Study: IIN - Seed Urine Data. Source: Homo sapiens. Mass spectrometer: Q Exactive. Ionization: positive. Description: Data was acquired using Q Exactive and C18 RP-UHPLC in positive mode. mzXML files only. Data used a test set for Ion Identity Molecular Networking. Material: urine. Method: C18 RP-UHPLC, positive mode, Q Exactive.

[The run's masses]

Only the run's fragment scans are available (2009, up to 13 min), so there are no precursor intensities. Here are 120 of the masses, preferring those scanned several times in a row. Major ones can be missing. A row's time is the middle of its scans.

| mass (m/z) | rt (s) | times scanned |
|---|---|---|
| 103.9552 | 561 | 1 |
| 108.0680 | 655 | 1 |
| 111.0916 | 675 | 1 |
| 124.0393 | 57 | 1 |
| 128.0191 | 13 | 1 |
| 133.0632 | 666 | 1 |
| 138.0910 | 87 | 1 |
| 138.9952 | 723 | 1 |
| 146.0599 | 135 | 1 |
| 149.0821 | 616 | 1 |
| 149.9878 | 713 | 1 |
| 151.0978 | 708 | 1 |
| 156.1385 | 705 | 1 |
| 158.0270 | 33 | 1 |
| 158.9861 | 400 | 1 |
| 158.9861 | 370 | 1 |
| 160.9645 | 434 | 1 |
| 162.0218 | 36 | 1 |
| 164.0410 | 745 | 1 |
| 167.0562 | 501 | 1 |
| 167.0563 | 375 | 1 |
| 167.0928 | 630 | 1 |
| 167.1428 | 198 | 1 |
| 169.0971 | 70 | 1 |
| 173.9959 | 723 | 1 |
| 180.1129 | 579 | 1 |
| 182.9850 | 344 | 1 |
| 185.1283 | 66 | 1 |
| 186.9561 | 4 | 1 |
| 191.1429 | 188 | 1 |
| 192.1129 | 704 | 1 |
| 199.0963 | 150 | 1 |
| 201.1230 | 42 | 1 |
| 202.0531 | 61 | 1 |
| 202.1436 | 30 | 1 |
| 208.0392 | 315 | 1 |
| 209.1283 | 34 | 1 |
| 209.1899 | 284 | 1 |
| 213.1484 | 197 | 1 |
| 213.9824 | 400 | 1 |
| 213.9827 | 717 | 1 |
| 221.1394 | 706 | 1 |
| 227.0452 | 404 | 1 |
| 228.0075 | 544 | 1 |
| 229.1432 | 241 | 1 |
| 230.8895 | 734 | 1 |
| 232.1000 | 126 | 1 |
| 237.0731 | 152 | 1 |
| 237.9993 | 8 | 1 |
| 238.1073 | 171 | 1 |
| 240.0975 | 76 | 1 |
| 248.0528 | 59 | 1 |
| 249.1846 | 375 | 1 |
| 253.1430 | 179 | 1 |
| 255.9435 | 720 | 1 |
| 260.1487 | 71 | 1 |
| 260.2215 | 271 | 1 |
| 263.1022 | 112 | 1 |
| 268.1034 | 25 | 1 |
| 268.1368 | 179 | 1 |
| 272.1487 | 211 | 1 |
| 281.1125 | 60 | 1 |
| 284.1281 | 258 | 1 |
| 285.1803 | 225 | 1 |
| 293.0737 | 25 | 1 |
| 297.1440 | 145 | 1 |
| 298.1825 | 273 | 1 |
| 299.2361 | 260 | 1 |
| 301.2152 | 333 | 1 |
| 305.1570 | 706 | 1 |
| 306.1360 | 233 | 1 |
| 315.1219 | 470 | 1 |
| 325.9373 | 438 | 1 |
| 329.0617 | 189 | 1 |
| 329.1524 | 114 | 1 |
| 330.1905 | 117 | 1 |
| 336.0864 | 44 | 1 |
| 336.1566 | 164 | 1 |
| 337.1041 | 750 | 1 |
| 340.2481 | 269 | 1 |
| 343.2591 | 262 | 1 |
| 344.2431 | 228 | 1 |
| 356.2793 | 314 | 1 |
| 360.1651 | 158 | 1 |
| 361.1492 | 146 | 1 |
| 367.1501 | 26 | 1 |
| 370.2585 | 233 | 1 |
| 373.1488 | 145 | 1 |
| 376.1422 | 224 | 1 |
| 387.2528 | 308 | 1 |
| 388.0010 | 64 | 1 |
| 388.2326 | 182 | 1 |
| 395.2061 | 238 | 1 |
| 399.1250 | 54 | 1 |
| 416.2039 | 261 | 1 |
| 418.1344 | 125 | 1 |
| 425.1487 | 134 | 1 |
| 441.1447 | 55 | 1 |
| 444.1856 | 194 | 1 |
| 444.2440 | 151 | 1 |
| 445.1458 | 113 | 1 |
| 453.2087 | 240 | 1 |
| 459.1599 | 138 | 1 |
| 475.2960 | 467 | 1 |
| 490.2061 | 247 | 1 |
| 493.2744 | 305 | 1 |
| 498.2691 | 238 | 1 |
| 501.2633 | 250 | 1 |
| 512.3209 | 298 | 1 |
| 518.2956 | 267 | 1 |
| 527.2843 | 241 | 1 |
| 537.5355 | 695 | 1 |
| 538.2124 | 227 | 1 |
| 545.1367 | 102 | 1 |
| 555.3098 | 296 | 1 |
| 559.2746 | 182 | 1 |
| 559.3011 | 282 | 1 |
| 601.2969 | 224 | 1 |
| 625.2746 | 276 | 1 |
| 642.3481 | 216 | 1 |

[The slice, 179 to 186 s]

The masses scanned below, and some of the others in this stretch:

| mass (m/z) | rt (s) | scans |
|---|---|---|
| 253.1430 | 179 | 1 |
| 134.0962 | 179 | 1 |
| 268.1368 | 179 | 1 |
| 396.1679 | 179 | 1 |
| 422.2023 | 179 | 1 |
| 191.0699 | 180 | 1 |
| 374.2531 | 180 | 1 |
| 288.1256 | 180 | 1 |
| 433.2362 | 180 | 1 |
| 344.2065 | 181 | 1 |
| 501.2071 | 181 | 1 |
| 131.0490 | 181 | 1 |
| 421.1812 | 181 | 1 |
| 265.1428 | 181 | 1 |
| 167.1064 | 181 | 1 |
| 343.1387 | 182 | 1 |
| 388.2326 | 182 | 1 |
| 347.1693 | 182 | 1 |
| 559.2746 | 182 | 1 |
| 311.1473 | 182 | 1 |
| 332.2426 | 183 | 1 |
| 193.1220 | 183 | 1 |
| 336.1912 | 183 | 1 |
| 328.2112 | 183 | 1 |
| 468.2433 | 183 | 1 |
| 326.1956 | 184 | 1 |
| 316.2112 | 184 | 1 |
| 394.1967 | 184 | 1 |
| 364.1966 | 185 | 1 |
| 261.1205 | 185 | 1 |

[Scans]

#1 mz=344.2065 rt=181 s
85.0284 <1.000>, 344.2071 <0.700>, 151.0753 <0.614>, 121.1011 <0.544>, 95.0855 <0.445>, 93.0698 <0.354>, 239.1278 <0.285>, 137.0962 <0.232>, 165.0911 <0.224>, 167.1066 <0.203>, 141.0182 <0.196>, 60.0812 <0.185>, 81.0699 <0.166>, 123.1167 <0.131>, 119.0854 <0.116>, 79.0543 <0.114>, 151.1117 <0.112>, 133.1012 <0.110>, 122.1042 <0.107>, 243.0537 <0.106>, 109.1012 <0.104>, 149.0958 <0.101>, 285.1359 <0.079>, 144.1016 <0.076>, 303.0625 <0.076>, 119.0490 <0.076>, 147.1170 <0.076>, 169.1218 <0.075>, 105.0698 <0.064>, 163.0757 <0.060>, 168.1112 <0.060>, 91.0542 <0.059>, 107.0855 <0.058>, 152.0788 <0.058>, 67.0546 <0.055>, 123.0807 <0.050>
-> CAR 10:2;O2, C17H29NO6, [M+H]+; acylcarnitine by its class-specific fragments.
Assigned peaks: m/z 344.2071 C17H30NO6+ precursor; m/z 239.1278 C13H19O4+; m/z 169.1218 C10H17O2+; m/z 167.1066 C10H15O2+; m/z 165.0911 C10H13O2+; m/z 163.0757 C10H11O2+; m/z 151.1117 C10H15O+; m/z 151.0753 C9H11O2+; m/z 149.0958 C10H13O+; m/z 147.1170 C11H15+; m/z 144.1016 C7H14NO2+; m/z 141.0182 C6H5O4+; m/z 137.0962 C9H13O+; m/z 133.1012 C10H13+; m/z 123.1167 C9H15+; m/z 123.0807 C8H11O+; m/z 121.1011 C9H13+; m/z 119.0854 C9H11+; m/z 119.0490 C8H7O+; m/z 109.1012 C8H13+; m/z 107.0855 C8H11+; m/z 105.0698 C8H9+; m/z 95.0855 C7H11+; m/z 93.0698 C7H9+; m/z 91.0542 C7H7+; m/z 85.0284 C4H5O2+; m/z 81.0699 C6H9+; m/z 79.0543 C6H7+; m/z 67.0546 C5H7+; m/z 60.0812 C3H10N+

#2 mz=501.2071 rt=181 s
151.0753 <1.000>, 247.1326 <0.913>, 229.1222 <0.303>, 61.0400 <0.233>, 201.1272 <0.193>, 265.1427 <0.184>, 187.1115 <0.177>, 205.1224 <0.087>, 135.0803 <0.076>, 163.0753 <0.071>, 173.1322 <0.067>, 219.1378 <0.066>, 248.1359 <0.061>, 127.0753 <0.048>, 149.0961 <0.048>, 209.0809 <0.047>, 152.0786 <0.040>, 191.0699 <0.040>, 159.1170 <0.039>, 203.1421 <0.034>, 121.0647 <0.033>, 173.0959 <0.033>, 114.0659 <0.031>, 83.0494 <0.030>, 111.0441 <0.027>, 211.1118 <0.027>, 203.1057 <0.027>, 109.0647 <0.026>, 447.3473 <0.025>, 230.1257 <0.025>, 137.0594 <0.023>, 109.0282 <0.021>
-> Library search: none. Ranked ion formulas (unconfirmed): C22H33N2O11+ 0.63. Assuming C22H33N2O11+: assigned ions: 265.1427 C15H21O4+, 247.1326 C15H19O3+, 229.1222 C15H17O2+, 219.1378 C14H19O2+, 209.0809 C11H13O4+, 205.1224 C13H17O2+, 201.1272 C14H17O+, 187.1115 C13H15O+, 173.1322 C13H17+, 163.0753 C10H11O2+, 151.0753 C9H11O2+, 149.0961 C10H13O+, 135.0803 C9H11O+, 127.0753 C7H11O2+.

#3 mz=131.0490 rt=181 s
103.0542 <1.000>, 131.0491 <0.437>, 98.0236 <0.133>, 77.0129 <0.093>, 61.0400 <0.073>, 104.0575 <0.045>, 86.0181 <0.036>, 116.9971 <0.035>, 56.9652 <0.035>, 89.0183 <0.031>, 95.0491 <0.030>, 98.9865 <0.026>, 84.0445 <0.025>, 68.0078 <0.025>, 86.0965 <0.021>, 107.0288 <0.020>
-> The ion is C9H7O+. Confidence 0.94.
Candidates, with the chance of each: Indenone, O=C1C=Cc2ccccc21 as [M+H]+ (0.05); Cinnamic acid, O=C(O)C=Cc1ccccc1 as [M+H-H2O]+ (0.05); none of these (0.90)
Assigned peaks: m/z 131.0491 C9H7O+ precursor; m/z 103.0542 C8H7+ (loss of CO)

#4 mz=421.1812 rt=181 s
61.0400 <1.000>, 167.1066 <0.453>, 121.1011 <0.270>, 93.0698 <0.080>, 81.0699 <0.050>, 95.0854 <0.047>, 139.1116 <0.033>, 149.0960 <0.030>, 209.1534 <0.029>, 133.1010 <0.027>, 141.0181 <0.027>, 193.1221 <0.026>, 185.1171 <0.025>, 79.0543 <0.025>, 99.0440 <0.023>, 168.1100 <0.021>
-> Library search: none. Ranked ion formulas (unconfirmed): C17H29N2O10+ 0.84. If right, neutral C17H28N2O10, [M+H]+. Assuming C17H29N2O10+: assigned ions: 167.1066 C10H15O2+, 121.1011 C9H13+, 95.0854 C7H11+, 93.0698 C7H9+, 81.0699 C6H9+.

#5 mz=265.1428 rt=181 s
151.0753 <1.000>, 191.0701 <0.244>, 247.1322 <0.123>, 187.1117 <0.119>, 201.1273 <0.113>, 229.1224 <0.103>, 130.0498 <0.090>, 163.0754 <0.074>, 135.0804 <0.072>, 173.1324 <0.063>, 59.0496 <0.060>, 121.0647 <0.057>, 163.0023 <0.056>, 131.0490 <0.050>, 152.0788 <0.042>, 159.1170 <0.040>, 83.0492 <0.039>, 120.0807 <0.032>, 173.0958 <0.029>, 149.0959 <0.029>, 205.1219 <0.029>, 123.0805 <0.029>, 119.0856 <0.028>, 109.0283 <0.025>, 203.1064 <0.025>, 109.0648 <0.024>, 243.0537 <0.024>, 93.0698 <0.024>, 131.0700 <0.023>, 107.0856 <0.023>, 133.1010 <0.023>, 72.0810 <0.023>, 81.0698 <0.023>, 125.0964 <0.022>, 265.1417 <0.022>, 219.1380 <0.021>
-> The ion is C15H21O4+. Confidence 0.99.
Assigned peaks: m/z 265.1417 C15H21O4+ precursor; m/z 247.1322 C15H19O3+ (loss of H2O); m/z 229.1224 C15H17O2+ (loss of 2 H2O); m/z 201.1273 C14H17O+ (loss of CH2O2 + H2O); m/z 191.0701 C11H11O3+ (loss of C4H10O); m/z 187.1117 C13H15O+ (loss of C2H6O3); m/z 173.1324 C13H17+ (loss of C2H4O4); m/z 163.0754 C10H11O2+; m/z 159.1170 C12H15+; m/z 151.0753 C9H11O2+; m/z 135.0804 C9H11O+; m/z 131.0490 C9H7O+; m/z 121.0647 C8H9O+; m/z 59.0496 C3H7O+

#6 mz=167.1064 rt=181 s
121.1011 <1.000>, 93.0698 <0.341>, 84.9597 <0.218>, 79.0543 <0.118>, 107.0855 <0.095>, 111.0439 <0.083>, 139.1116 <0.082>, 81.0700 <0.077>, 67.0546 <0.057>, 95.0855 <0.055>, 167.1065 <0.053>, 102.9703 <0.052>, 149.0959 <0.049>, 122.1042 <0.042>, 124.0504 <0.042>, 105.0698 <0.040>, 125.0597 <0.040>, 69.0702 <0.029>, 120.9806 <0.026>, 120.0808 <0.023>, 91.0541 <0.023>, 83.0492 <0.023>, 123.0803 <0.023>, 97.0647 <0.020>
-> C10H15O2+; most likely C10H14O2 as [M+H]+. No structure assigned. Confidence 0.73.
Candidates for C10H14O2 [M+H]+, with the chance of each: Perillic acid, C=C(C)C1CC=C(C(=O)O)CC1 (0.20); myrtenic acid, CC1(C)C2CC=C(C(=O)O)C1C2 (0.06); none of these (0.74)
Assigned peaks: m/z 167.1065 C10H15O2+ precursor; m/z 149.0959 C10H13O+ (loss of H2O); m/z 139.1116 C9H15O+ (loss of CO); m/z 121.1011 C9H13+ (loss of CH2O2); m/z 111.0439 C6H7O2+ (loss of C4H8); m/z 107.0855 C8H11+ (loss of C2H4O2); m/z 105.0698 C8H9+ (loss of C2H6O2); m/z 95.0855 C7H11+ (loss of C3H4O2); m/z 93.0698 C7H9+ (loss of C3H6O2); m/z 81.0700 C6H9+ (loss of C4H6O2); m/z 79.0543 C6H7+ (loss of C4H8O2); m/z 67.0546 C5H7+

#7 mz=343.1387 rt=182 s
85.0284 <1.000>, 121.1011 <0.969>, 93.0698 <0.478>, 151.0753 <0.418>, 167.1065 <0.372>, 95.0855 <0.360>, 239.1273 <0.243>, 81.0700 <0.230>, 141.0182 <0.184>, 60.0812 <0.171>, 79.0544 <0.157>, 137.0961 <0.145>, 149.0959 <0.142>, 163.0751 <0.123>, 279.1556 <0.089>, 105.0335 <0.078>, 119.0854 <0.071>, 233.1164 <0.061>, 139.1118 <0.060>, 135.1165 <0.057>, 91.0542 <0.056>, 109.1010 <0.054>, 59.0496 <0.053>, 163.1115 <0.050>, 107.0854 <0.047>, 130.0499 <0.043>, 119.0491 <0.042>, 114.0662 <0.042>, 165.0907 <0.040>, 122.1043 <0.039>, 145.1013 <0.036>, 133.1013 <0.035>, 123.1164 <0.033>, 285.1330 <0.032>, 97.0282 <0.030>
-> The ion is C16H23O8+. Confidence 1.00.
Assigned peaks: m/z 239.1273 C13H19O4+; m/z 233.1164 C14H17O3+; m/z 167.1065 C10H15O2+; m/z 165.0907 C10H13O2+; m/z 163.1115 C11H15O+; m/z 163.0751 C10H11O2+; m/z 151.0753 C9H11O2+; m/z 149.0959 C10H13O+; m/z 141.0182 C6H5O4+; m/z 139.1118 C9H15O+; m/z 137.0961 C9H13O+; m/z 135.1165 C10H15+; m/z 121.1011 C9H13+; m/z 119.0854 C9H11+; m/z 119.0491 C8H7O+; m/z 109.1010 C8H13+; m/z 107.0854 C8H11+; m/z 105.0335 C7H5O+; m/z 95.0855 C7H11+; m/z 93.0698 C7H9+; m/z 91.0542 C7H7+; m/z 85.0284 C4H5O2+; m/z 81.0700 C6H9+; m/z 79.0544 C6H7+; m/z 59.0496 C3H7O+

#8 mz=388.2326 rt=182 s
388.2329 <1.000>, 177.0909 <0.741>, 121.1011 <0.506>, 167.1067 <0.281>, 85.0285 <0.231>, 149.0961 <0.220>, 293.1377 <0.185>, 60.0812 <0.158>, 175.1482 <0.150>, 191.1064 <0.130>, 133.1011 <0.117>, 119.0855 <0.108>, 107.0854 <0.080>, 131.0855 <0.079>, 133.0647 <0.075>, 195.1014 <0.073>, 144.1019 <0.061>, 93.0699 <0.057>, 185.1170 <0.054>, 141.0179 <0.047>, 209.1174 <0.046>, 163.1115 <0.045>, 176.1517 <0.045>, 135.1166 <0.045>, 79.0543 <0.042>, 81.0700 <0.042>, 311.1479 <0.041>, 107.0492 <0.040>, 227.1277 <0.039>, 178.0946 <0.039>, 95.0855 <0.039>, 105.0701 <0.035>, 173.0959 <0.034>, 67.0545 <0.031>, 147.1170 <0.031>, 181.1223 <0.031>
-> Tentatively the lipid CAR 12:2;O3 (C19H33NO7, [M+H]+). Confidence 0.58.
Assigned peaks: m/z 388.2329 C19H34NO7+ precursor; m/z 311.1479 C16H23O6+; m/z 293.1377 C16H21O5+; m/z 227.1277 C12H19O4+; m/z 209.1174 C12H17O3+; m/z 195.1014 C11H15O3+; m/z 191.1064 C12H15O2+; m/z 185.1170 C10H17O3+; m/z 181.1223 C11H17O2+; m/z 177.0909 C11H13O2+; m/z 175.1482 C13H19+; m/z 173.0959 C12H13O+; m/z 167.1067 C10H15O2+; m/z 163.1115 C11H15O+; m/z 149.0961 C10H13O+; m/z 147.1170 C11H15+; m/z 144.1019 C7H14NO2+; m/z 141.0179 C6H5O4+; m/z 135.1166 C10H15+; m/z 133.1011 C10H13+; m/z 133.0647 C9H9O+; m/z 131.0855 C10H11+; m/z 121.1011 C9H13+; m/z 119.0855 C9H11+; m/z 107.0854 C8H11+; m/z 107.0492 C7H7O+; m/z 105.0701 C8H9+; m/z 95.0855 C7H11+; m/z 93.0699 C7H9+; m/z 85.0285 C4H5O2+; m/z 81.0700 C6H9+; m/z 79.0543 C6H7+; m/z 67.0545 C5H7+; m/z 60.0812 C3H10N+

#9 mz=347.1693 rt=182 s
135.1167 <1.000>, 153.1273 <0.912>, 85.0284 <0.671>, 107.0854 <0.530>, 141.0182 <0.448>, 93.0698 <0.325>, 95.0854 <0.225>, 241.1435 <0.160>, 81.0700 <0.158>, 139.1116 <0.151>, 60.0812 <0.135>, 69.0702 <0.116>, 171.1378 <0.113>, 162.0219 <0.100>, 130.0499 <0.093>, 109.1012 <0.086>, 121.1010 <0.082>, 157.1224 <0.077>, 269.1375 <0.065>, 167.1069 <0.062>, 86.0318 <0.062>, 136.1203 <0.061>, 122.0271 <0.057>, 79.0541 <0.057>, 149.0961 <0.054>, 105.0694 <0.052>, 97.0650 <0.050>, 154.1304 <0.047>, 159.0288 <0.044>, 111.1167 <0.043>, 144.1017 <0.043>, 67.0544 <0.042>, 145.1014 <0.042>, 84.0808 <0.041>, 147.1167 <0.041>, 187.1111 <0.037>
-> C16H27O8+; most likely C16H26O8 as [M+H]+. No structure assigned. Confidence 0.82.
Assigned peaks: m/z 269.1375 C14H21O5+ (loss of C2H6O3); m/z 241.1435 C13H21O4+; m/z 171.1378 C10H19O2+; m/z 167.1069 C10H15O2+; m/z 159.0288 C6H7O5+; m/z 157.1224 C9H17O2+; m/z 153.1273 C10H17O+; m/z 149.0961 C10H13O+; m/z 147.1167 C11H15+; m/z 145.1014 C11H13+; m/z 141.0182 C6H5O4+; m/z 139.1116 C9H15O+; m/z 135.1167 C10H15+; m/z 121.1010 C9H13+; m/z 111.1167 C8H15+; m/z 109.1012 C8H13+; m/z 107.0854 C8H11+; m/z 105.0694 C8H9+; m/z 97.0650 C6H9O+; m/z 95.0854 C7H11+; m/z 93.0698 C7H9+; m/z 85.0284 C4H5O2+; m/z 81.0700 C6H9+; m/z 79.0541 C6H7+; m/z 69.0702 C5H9+; m/z 67.0544 C5H7+

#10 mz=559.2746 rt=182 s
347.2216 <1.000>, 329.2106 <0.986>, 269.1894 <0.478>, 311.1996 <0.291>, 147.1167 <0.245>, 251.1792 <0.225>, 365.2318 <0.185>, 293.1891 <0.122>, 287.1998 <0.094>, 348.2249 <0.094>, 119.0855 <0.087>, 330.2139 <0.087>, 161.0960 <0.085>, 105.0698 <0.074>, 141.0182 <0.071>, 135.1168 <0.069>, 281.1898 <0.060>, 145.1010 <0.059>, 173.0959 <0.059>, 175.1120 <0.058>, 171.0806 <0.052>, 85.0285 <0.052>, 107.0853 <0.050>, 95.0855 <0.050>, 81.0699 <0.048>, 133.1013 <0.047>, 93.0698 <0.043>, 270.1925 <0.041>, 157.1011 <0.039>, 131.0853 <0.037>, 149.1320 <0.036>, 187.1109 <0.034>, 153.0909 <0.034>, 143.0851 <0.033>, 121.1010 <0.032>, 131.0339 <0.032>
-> C27H43O12+; most likely C27H42O12 as [M+H]+. No structure assigned. Confidence 0.95. Class: Steroids and steroid derivatives.
Assigned peaks: m/z 365.2318 C21H33O5+; m/z 347.2216 C21H31O4+; m/z 329.2106 C21H29O3+; m/z 293.1891 C21H25O+; m/z 287.1998 C19H27O2+; m/z 281.1898 C20H25O+; m/z 269.1894 C19H25O+; m/z 251.1792 C19H23+; m/z 175.1120 C12H15O+; m/z 173.0959 C12H13O+; m/z 171.0806 C12H11O+; m/z 161.0960 C11H13O+; m/z 147.1167 C11H15+; m/z 145.1010 C11H13+; m/z 141.0182 C6H5O4+; m/z 135.1168 C10H15+; m/z 133.1013 C10H13+; m/z 119.0855 C9H11+; m/z 107.0853 C8H11+; m/z 105.0698 C8H9+; m/z 95.0855 C7H11+; m/z 93.0698 C7H9+; m/z 85.0285 C4H5O2+; m/z 81.0699 C6H9+

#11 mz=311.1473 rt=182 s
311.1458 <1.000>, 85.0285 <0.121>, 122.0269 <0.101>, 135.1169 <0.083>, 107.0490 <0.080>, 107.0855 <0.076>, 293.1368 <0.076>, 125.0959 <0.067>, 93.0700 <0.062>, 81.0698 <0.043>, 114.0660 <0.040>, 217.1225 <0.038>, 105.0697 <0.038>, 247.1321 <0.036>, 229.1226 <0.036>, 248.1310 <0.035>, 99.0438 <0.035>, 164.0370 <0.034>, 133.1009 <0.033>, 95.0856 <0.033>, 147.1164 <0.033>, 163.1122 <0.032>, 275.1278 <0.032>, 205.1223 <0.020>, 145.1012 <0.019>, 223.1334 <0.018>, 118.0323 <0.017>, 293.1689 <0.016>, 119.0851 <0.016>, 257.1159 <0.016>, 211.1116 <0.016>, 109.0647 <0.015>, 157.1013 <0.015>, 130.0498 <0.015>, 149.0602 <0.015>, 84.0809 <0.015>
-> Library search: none. No confident formula. Precursor loses H2O to 293.1368, 3 H2O to 257.1159, CH2O2 + H2O to 247.1321. By mass alone: 157.1013 C12H13+, 147.1164 C11H15+, 145.1012 C11H13+, 135.1169 C10H15+, 133.1009 C10H13+, 130.0498 C5H8NO3+, 125.0959 C8H13O+, 119.0851 C9H11+, 114.0660 C4H8N3O+, 109.0647 C7H9O+, 107.0855 C8H11+, 107.0490 C7H7O+, 105.0697 C8H9+, 95.0856 C7H11+, 93.0700 C7H9+, 85.0285 C4H5O2+, 84.0809 C5H10N+, 81.0698 C6H9+.

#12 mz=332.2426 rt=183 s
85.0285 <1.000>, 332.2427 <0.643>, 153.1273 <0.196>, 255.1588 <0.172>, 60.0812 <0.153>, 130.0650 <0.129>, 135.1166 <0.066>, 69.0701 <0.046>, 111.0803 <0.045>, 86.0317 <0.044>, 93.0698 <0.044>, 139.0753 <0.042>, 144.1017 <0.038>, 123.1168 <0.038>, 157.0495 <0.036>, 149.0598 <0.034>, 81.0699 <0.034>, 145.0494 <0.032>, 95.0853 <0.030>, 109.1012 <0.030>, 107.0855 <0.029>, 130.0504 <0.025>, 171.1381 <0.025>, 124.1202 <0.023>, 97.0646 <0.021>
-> Lipid: CAR 10:0;O (C17H33NO5, [M+H]+).
Assigned peaks: m/z 332.2427 C17H34NO5+ precursor; m/z 255.1588 C14H23O4+; m/z 153.1273 C10H17O+; m/z 139.0753 C8H11O2+; m/z 135.1166 C10H15+; m/z 130.0650 C9H8N+; m/z 111.0803 C7H11O+; m/z 93.0698 C7H9+; m/z 85.0285 C4H5O2+; m/z 69.0701 C5H9+; m/z 60.0812 C3H10N+

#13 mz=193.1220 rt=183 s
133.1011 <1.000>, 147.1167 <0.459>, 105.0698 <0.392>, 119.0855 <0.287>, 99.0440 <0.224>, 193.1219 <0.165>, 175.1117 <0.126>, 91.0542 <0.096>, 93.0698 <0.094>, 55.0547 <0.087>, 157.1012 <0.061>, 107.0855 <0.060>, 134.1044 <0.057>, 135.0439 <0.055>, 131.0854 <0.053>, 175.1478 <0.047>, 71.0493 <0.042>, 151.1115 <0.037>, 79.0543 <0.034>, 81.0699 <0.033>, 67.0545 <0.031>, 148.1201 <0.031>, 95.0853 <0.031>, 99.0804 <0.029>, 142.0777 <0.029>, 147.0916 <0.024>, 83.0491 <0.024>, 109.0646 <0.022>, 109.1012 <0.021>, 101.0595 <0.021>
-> The ion is C12H17O2+. May be an in-source fragment. Confidence 1.00.
Assigned peaks: m/z 193.1219 C12H17O2+ precursor; m/z 175.1117 C12H15O+ (loss of H2O); m/z 157.1012 C12H13+ (loss of 2 H2O); m/z 147.1167 C11H15+ (loss of CH2O2); m/z 135.0439 C8H7O2+ (loss of C4H10); m/z 133.1011 C10H13+ (loss of C2H4O2); m/z 131.0854 C10H11+ (loss of C2H6O2); m/z 119.0855 C9H11+ (loss of C3H6O2); m/z 107.0855 C8H11+ (loss of C4H6O2); m/z 105.0698 C8H9+ (loss of C4H8O2); m/z 99.0440 C5H7O2+ (loss of C7H10); m/z 93.0698 C7H9+; m/z 91.0542 C7H7+; m/z 71.0493 C4H7O+; m/z 55.0547 C4H7+

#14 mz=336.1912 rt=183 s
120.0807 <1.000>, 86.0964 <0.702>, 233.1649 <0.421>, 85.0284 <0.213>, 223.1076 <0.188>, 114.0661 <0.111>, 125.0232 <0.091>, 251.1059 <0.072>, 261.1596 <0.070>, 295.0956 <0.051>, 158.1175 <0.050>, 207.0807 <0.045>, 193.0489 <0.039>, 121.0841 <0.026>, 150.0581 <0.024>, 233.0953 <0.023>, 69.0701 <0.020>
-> C17H26N3O4+; most likely C17H25N3O4 as [M+H]+. No structure assigned. Confidence 0.98. Class: Polypeptides.
Candidates for C17H25N3O4 [M+H]+, with the chance of each: Ile-Phe-Gly, CCC(C)C(N)C(=O)NC(Cc1ccccc1)C(=O)NCC(=O)O (0.48); none of these (0.52)
Assigned peaks: m/z 261.1596 C15H21N2O2+ (loss of C2H5NO2); m/z 233.1649 C14H21N2O+; m/z 223.1076 C11H15N2O3+; m/z 207.0807 C15H11O+; m/z 158.1175 C8H16NO2+; m/z 125.0232 C6H5O3+; m/z 120.0807 C8H10N+; m/z 114.0661 C4H8N3O+; m/z 86.0964 C5H12N+; m/z 85.0284 C4H5O2+

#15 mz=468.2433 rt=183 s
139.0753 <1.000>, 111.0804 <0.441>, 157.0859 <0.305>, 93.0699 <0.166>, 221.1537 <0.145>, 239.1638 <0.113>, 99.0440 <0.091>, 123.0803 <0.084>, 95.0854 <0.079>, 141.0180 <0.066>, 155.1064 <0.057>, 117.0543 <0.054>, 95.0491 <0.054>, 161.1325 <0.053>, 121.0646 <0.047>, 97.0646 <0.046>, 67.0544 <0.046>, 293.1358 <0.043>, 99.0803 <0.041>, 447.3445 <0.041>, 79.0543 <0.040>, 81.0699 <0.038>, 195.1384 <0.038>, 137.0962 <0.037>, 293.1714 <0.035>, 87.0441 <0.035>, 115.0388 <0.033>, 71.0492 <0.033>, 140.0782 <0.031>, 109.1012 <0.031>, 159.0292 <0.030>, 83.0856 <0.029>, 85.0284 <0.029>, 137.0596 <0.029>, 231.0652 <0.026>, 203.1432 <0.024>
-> C20H38NO11+; most likely C20H34O11 as [M+NH4]+. No structure assigned. Confidence 0.99.
Assigned peaks: m/z 239.1638 C14H23O3+; m/z 221.1537 C14H21O2+; m/z 161.1325 C12H17+; m/z 157.0859 C8H13O3+; m/z 155.1064 C9H15O2+; m/z 141.0180 C6H5O4+; m/z 139.0753 C8H11O2+; m/z 123.0803 C8H11O+; m/z 121.0646 C8H9O+; m/z 117.0543 C5H9O3+; m/z 111.0804 C7H11O+; m/z 99.0803 C6H11O+; m/z 99.0440 C5H7O2+; m/z 97.0646 C6H9O+; m/z 95.0854 C7H11+; m/z 95.0491 C6H7O+; m/z 93.0699 C7H9+; m/z 79.0543 C6H7+; m/z 67.0544 C5H7+

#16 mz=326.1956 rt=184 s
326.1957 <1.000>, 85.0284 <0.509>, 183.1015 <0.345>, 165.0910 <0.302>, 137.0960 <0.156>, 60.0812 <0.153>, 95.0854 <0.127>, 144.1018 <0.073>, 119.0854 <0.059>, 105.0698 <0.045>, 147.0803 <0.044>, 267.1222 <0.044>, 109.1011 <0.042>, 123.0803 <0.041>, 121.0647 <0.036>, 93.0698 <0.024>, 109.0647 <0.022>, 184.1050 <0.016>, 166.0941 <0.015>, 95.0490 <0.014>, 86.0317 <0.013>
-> Comes out with scan 1, and together they fit one molecule, C17H29NO6, as [M+H]+ there and [M+H-H2O]+ here. Going by this scan only: Level 3: CAR 10:3;O | C17H27NO5 | [M+H]+.
Assigned peaks: m/z 326.1957 C17H28NO5+ precursor; m/z 267.1222 C14H19O5+ (loss of C3H9N); m/z 183.1015 C10H15O3+; m/z 165.0910 C10H13O2+; m/z 147.0803 C10H11O+; m/z 144.1018 C7H14NO2+; m/z 137.0960 C9H13O+; m/z 123.0803 C8H11O+; m/z 121.0647 C8H9O+; m/z 119.0854 C9H11+; m/z 109.1011 C8H13+; m/z 109.0647 C7H9O+; m/z 105.0698 C8H9+; m/z 95.0854 C7H11+; m/z 93.0698 C7H9+; m/z 85.0284 C4H5O2+; m/z 60.0812 C3H10N+

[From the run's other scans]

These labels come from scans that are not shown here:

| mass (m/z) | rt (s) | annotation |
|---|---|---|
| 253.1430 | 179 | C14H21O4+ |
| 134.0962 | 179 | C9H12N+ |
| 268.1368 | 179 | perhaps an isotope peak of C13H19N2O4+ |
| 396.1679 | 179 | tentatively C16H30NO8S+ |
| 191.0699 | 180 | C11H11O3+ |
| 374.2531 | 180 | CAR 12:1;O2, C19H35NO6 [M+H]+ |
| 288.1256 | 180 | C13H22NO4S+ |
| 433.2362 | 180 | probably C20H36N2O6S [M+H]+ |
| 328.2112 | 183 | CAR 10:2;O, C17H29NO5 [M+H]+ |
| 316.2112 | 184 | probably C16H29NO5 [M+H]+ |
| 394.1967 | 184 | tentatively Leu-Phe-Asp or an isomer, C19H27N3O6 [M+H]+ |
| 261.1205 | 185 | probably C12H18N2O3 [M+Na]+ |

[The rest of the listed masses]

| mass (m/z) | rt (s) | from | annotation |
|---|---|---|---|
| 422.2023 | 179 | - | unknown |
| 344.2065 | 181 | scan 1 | CAR 10:2;O2, C17H29NO6 [M+H]+ |
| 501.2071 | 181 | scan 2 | unknown |
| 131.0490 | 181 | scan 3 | C9H7O+ |
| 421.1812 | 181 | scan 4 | unknown |
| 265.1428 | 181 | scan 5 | C15H21O4+ |
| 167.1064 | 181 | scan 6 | probably C10H14O2 [M+H]+ |
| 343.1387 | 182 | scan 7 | C16H23O8+ |
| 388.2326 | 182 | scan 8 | tentatively CAR 12:2;O3, C19H33NO7 [M+H]+ |
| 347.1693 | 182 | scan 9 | probably C16H26O8 [M+H]+ |
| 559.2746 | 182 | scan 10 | probably C27H42O12 [M+H]+ |
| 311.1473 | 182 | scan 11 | unknown |
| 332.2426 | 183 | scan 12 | CAR 10:0;O, C17H33NO5 [M+H]+ |
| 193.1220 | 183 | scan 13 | C12H17O2+ |
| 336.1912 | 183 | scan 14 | probably C17H25N3O4 [M+H]+ |
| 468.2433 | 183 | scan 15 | probably C20H34O11 [M+NH4]+ |
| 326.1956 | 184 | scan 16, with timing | CAR 10:3;O, C17H27NO5 [M+H]+, though it may just be [M+H-H2O]+ of the molecule that gives 344.2065 (CAR 10:2;O2) |
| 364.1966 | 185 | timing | probably [M+NH4]+ of the molecule that gives 347.1693 (C16H26O8) |

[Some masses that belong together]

- At 182 s, 2 masses probably come from one molecule, C16H26O8: 347.1693 [M+H]+ and 364.1966 [M+NH4]+.